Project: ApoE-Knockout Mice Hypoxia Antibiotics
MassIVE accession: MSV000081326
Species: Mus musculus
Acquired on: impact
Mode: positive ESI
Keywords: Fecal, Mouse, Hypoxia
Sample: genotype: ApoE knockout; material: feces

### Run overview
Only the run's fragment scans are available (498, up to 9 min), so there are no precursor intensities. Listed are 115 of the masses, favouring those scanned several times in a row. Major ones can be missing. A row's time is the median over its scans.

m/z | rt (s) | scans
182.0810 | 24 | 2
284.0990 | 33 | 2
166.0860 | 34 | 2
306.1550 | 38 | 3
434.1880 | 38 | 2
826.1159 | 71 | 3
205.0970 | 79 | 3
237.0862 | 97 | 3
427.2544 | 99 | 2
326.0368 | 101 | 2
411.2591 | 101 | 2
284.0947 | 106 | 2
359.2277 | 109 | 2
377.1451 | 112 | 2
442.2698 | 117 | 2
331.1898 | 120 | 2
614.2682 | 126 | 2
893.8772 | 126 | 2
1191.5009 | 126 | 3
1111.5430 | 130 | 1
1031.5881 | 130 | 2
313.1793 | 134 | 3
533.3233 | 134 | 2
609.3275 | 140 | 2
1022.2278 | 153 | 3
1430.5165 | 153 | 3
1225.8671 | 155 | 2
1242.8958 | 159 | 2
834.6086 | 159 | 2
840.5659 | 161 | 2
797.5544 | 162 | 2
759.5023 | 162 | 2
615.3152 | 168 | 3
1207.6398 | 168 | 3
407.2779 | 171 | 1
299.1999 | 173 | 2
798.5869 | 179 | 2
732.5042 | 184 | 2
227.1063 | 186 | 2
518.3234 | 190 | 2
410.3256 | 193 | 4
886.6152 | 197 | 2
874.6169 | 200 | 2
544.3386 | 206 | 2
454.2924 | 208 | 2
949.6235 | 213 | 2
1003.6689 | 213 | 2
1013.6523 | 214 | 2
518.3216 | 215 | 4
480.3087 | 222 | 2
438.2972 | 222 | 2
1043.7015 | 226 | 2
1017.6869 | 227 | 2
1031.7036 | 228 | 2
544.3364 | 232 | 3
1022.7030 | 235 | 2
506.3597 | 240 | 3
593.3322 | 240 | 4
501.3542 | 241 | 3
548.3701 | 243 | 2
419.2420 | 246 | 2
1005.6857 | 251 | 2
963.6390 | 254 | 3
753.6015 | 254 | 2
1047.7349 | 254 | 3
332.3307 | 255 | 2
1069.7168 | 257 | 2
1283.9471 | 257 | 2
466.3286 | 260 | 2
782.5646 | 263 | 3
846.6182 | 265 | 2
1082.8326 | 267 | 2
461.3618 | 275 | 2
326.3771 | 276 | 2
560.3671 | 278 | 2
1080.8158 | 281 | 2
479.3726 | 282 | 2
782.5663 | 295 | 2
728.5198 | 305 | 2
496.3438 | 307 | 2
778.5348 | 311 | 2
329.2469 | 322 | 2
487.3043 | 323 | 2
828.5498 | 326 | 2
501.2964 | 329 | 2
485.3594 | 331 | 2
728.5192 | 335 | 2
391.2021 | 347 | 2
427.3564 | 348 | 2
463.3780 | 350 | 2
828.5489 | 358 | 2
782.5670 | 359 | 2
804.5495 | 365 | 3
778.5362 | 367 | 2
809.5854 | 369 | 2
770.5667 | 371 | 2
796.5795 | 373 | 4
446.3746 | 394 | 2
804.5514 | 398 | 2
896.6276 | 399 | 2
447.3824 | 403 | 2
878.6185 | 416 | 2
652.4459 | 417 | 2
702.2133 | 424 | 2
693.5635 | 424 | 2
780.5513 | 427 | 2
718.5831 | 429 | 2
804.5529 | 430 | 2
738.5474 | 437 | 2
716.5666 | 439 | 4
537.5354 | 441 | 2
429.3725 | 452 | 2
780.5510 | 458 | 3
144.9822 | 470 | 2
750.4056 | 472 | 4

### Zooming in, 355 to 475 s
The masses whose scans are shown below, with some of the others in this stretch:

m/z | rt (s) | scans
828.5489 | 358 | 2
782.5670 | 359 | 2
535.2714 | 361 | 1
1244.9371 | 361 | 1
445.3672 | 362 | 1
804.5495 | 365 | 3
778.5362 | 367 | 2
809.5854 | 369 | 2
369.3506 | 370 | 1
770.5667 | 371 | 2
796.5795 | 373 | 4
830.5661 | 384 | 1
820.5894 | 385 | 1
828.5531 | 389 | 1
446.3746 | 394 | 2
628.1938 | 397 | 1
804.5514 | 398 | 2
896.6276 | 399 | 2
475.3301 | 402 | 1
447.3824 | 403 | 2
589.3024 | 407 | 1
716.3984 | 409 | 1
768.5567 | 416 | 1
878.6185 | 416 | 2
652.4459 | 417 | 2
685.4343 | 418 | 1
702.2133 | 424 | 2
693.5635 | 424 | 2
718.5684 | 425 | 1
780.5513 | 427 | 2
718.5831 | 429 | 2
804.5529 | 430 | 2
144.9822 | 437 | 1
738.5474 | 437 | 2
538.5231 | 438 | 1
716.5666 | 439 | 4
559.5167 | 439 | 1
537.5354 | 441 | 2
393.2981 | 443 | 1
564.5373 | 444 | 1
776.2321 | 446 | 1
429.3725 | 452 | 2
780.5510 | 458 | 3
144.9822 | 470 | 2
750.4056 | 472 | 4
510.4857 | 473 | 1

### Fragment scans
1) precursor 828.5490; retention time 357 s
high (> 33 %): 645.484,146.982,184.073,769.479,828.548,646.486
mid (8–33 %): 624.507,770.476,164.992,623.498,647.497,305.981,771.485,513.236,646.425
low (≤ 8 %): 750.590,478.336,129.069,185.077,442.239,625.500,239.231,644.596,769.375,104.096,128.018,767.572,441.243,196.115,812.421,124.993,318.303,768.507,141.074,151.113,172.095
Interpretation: Probably PC 38:6, C46H80NO8P, as [M+Na]+.
Assigned peaks:
828.548 = C46H80NNaO8P+ precursor
644.596 = C42H78NO3+
513.236 = C27H39NaO6P+
172.095 = C8H14NO3+
146.982 = C2H5NaO4P+
129.069 = C10H9+

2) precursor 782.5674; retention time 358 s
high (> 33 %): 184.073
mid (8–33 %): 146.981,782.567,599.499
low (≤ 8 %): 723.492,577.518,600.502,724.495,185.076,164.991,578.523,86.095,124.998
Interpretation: Composition C42H82NNaO8P+; not identified further.

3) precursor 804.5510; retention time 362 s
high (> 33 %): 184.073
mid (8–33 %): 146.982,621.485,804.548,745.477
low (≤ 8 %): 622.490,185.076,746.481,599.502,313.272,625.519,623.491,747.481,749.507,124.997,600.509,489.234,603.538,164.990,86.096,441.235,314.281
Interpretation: Composition C46H79NO8P+; not identified further.

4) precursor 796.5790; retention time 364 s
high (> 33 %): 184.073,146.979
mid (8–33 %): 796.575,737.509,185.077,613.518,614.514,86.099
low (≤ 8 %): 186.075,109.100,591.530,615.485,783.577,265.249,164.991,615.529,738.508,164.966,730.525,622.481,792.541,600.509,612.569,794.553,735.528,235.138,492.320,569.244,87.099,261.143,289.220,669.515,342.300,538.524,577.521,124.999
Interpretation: Tentative composition C45H83NO8P+.
Assigned peaks:
796.575 = C45H83NO8P+ precursor
737.509 = C42H74O8P+ (C3H9N lost)
735.528 = C43H76O7P+ (C2H7NO lost)
669.515 = C39H74O6P+
615.529 = C40H71O4+
615.485 = C39H68O3P+
612.569 = C41H74NO2+
591.530 = C38H71O4+
492.320 = C28H47NO4P+
184.073 = C5H15NO4P+
124.999 = C2H6O4P+
109.100 = C8H13+

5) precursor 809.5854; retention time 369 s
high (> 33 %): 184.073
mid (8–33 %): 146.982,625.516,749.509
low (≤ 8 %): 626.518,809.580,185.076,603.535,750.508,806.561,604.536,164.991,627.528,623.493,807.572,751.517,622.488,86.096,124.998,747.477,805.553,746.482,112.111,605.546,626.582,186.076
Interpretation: Composition C44H84NNaO8P+; not identified further. Likely class: Glycerophospholipids. The selected precursor is its M+1 isotope peak.

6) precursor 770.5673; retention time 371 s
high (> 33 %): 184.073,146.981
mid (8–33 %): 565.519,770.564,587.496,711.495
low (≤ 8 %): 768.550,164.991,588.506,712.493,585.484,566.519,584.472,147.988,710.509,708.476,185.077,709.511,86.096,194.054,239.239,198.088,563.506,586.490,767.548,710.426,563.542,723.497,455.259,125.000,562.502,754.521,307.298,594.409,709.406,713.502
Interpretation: Composition C43H81NO8P+; not identified further. This scan alone may not settle the call.

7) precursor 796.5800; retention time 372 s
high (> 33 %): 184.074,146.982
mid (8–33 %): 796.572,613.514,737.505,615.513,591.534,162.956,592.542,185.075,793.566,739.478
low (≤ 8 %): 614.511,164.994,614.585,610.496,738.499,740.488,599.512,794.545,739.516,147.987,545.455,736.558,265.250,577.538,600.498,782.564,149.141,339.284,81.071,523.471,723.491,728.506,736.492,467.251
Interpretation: Tentative composition C45H83NO8P+.
Assigned peaks:
796.572 = C45H83NO8P+ precursor
782.564 = C44H81NO8P+ (CH2 lost)
737.505 = C42H74O8P+ (C3H9N lost)
736.558 = C43H79NO6P+ (C2H4O2 lost)
723.491 = C41H72O8P+ (C4H11N lost)
615.513 = C43H67O2+
614.585 = C41H76NO2+
614.511 = C39H68NO4+
613.514 = C40H69O4+
600.498 = C38H66NO4+
599.512 = C36H72O4P+
545.455 = C35H61O4+
523.471 = C33H63O4+
467.251 = C25H40O6P+
265.250 = C18H33O+
164.994 = C4H6O5P+

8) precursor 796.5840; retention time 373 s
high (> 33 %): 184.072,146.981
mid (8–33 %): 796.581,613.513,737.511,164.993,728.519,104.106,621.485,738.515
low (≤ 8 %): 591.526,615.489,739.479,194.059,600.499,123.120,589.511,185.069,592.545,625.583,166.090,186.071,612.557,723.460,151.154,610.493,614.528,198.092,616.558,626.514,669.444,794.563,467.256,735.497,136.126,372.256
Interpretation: Tentative composition C45H83NO8P+.
Assigned peaks:
796.581 = C45H83NO8P+ precursor
737.511 = C42H74O8P+ (C3H9N lost)
728.519 = C40H75NO8P+ (C5H8 lost)
669.444 = C37H66O8P+
614.528 = C43H68NO+
613.513 = C40H69O4+
610.493 = C36H69NO4P+
592.545 = C41H70NO+
194.059 = C13H8NO+
184.072 = C5H15NO4P+
104.106 = C5H14NO+

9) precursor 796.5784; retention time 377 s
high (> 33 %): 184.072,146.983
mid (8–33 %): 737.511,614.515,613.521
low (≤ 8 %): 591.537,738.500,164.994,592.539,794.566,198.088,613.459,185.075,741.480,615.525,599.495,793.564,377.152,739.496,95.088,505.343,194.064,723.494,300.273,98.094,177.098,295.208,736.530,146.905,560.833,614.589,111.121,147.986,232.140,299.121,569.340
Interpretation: Tentative composition C45H83NO8P+.
Assigned peaks:
738.500 = C41H73NO8P+ (C4H10 lost)
737.511 = C42H74O8P+ (C3H9N lost)
613.459 = C35H66O6P+
592.539 = C34H75NO4P+
198.088 = C6H17NO4P+
184.072 = C5H15NO4P+
164.994 = C4H6O5P+
146.983 = C4H4O4P+

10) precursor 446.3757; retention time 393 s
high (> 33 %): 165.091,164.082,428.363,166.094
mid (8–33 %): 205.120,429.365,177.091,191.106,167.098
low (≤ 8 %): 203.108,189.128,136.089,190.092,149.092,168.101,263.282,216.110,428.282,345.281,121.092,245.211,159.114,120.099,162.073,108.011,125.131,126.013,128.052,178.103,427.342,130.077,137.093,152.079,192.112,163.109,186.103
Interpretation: Mass differences fit H2O to 428.363. Low-mass fragments fit 165.091 C10H13O2+. Tentative formulas, best first: C25H53NO3P+ 0.24. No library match.

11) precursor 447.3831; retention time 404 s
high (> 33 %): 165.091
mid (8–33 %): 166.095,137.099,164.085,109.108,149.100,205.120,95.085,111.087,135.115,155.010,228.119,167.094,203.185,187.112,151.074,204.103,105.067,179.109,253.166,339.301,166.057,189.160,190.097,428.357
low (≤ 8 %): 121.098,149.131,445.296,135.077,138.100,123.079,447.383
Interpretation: Likely formula C29H50O3 ([M+H]+, ion C29H51O3+).

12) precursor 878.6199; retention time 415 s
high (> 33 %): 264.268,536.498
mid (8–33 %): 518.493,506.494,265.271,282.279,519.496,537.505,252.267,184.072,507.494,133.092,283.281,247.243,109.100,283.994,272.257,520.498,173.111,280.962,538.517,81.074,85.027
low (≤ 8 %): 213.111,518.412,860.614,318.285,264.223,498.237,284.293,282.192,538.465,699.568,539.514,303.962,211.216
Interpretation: A weak lead: Hex2Cer 34:1;O3, C46H87NO14, [M+H]+.
Assigned peaks:
538.517 = C34H68NO3+
536.498 = C34H66NO3+
518.493 = C34H64NO2+
284.293 = C18H38NO+
282.279 = C18H36NO+
272.257 = C16H34NO2+
264.268 = C18H34N+
252.267 = C17H34N+
213.111 = C11H17O4+
109.100 = C8H13+

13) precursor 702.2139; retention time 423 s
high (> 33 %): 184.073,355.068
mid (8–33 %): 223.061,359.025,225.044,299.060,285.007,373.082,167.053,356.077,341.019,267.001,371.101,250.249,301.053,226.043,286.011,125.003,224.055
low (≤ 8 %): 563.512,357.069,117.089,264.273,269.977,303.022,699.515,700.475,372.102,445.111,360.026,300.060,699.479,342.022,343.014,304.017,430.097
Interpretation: Reads as siloxane background ion. This scan alone may not settle the call.

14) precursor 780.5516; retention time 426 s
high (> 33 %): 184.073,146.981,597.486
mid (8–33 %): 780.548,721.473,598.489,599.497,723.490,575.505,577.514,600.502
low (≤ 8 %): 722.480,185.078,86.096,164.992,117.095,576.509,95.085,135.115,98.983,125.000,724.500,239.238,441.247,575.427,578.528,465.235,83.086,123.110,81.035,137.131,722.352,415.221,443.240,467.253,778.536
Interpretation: Composition C42H80NNaO8P+; not identified further. Likely class: Glycerophospholipids.
Assigned peaks:
780.548 = C42H80NNaO8P+ precursor
723.490 = C39H73NaO8P+ (C3H7N lost)
721.473 = C39H71NaO8P+ (C3H9N lost)
597.486 = C39H65O4+
146.981 = C2H5NaO4P+
135.115 = C10H15+
95.085 = C7H11+
86.096 = C5H12N+

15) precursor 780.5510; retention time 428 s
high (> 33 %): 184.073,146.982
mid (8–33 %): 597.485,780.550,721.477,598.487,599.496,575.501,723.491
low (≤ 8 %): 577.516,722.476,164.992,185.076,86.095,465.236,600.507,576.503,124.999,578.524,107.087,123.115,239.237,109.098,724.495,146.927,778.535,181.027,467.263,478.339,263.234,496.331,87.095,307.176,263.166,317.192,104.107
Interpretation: Composition C42H80NNaO8P+; not identified further. Likely class: Glycerophospholipids.
Assigned peaks:
780.550 = C42H80NNaO8P+ precursor
723.491 = C39H73NaO8P+ (C3H7N lost)
721.477 = C39H71NaO8P+ (C3H9N lost)
599.496 = C37H68NaO4+
597.485 = C39H65O4+
575.501 = C37H67O4+
465.236 = C23H39NaO6P+
164.992 = C2H7NaO5P+
146.982 = C2H5NaO4P+
86.095 = C5H12N+

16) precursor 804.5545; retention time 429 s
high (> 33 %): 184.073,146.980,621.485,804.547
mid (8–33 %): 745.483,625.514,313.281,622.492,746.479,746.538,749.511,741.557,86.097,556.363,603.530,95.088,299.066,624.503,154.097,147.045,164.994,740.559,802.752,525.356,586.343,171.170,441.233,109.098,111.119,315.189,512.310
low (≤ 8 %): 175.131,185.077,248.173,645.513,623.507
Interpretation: Tentative composition C46H79NO8P+.

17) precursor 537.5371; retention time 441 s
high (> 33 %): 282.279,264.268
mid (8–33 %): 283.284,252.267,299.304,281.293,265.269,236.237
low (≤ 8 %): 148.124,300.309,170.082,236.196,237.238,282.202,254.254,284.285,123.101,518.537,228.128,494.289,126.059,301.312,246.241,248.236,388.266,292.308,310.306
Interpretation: Tentative composition C34H69N2O2+.
Assigned peaks:
299.304 = C18H39N2O+
282.279 = C18H36NO+
281.293 = C18H37N2+
264.268 = C18H34N+
252.267 = C17H34N+
248.236 = C17H30N+
246.241 = C14H32NO2+
236.237 = C16H30N+
Chance of each structure for C34H68N2O2 [M+H]+:
N-[2-(hexadecanoylamino)ethyl]hexadecanamide, CCCCCCCCCCCCCCCC(=O)NCCNC(=O)CCCCCCCCCCCCCCC: 0.33
N-(2-aminoethyl)-N-hexadecanoylhexadecanamide, CCCCCCCCCCCCCCCC(=O)N(CCN)C(=O)CCCCCCCCCCCCCCC: 0.04
none of these: 0.63

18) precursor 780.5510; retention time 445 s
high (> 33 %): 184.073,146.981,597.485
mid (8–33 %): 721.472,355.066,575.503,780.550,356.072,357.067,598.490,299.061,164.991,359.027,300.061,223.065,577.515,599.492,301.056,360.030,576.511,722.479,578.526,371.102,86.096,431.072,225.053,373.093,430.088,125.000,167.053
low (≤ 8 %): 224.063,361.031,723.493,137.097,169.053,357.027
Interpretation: Probably PC 36:5, C44H78NO8P, as [M+H]+.

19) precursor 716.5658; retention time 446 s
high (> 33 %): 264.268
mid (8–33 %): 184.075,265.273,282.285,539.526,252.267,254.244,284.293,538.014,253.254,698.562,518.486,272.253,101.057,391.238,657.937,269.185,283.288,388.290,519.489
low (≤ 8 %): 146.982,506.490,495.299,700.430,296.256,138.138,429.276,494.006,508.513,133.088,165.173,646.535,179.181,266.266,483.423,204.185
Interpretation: No confident formula. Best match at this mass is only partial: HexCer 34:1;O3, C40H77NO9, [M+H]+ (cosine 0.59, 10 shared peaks).

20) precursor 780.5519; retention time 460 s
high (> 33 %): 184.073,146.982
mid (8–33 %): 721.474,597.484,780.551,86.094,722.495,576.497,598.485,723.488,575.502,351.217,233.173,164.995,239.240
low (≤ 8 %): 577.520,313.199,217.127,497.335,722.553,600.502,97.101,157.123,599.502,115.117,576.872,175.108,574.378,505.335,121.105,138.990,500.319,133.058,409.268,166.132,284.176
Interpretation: Tentative composition C44H79NO8P+.
Assigned peaks:
780.551 = C44H79NO8P+ precursor
721.474 = C41H70O8P+ (C3H9N lost)
599.502 = C39H67O4+
576.497 = C36H66NO4+
497.335 = C28H50O5P+
409.268 = C20H42O6P+
351.217 = C23H29NO2+•
313.199 = C17H29O5+
233.173 = C12H25O4+
146.982 = C4H4O4P+
97.101 = C7H13+

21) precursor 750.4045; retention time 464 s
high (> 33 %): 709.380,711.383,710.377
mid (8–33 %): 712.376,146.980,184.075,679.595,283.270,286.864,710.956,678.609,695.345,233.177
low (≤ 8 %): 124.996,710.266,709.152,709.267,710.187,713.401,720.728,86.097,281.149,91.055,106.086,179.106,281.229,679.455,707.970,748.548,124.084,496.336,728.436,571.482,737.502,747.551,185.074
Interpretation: Low-mass fragments fit 106.086 C4H12NO2+, 86.097 C5H12N+. No confident formula. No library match.

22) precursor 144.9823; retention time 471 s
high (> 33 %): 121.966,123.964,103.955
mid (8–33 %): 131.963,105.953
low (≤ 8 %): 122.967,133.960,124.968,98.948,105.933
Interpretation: Reads as inorganic or metal-containing ion.

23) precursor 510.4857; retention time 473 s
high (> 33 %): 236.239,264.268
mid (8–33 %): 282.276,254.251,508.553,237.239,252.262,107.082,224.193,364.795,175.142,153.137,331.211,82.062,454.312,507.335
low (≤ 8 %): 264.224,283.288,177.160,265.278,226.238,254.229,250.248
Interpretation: Lipid: Cer 18:1;O2/14:0 (C32H63NO3, [M+H]+).
Assigned peaks:
264.268 = C18H34N+

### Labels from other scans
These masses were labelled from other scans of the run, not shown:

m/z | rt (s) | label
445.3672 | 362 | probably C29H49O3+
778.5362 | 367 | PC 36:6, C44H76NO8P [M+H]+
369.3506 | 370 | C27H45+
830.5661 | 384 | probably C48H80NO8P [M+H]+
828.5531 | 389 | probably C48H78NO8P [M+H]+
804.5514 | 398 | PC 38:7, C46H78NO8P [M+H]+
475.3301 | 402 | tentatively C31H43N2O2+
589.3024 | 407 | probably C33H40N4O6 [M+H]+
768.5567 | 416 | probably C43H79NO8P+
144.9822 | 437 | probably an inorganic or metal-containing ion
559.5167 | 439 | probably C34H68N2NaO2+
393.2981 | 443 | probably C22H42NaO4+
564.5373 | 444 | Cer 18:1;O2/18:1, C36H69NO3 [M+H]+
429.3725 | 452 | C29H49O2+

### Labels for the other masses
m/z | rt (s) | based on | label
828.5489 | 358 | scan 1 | likely PC 38:6, C46H80NO8P [M+Na]+
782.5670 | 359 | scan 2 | probably C42H82NNaO8P+
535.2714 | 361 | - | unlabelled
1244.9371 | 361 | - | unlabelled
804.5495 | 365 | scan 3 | probably C46H79NO8P+
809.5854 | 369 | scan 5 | perhaps an isotope peak of C44H84NNaO8P+
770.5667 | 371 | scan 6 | probably C43H81NO8P+
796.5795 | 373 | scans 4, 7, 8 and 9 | tentatively C45H83NO8P+
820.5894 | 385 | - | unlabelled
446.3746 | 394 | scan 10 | unlabelled
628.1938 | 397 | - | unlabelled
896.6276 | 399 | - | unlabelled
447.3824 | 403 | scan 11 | probably C29H50O3 [M+H]+
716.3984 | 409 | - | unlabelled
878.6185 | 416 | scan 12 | tentatively Hex2Cer 34:1;O3, C46H87NO14 [M+H]+
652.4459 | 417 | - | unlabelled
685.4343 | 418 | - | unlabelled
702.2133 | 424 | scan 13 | probably a siloxane background ion
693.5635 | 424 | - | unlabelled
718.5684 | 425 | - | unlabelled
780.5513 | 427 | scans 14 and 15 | C42H80NNaO8P+
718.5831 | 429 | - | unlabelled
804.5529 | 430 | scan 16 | tentatively C46H79NO8P+
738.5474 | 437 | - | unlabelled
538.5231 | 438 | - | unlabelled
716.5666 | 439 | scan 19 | unlabelled
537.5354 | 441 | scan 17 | tentatively C34H69N2O2+
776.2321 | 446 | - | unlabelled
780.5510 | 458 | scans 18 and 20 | likely PC 36:5, C44H78NO8P [M+H]+
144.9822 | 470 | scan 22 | probably an inorganic or metal-containing ion
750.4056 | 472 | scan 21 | unlabelled
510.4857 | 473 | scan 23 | Cer 18:1;O2/14:0, C32H63NO3 [M+H]+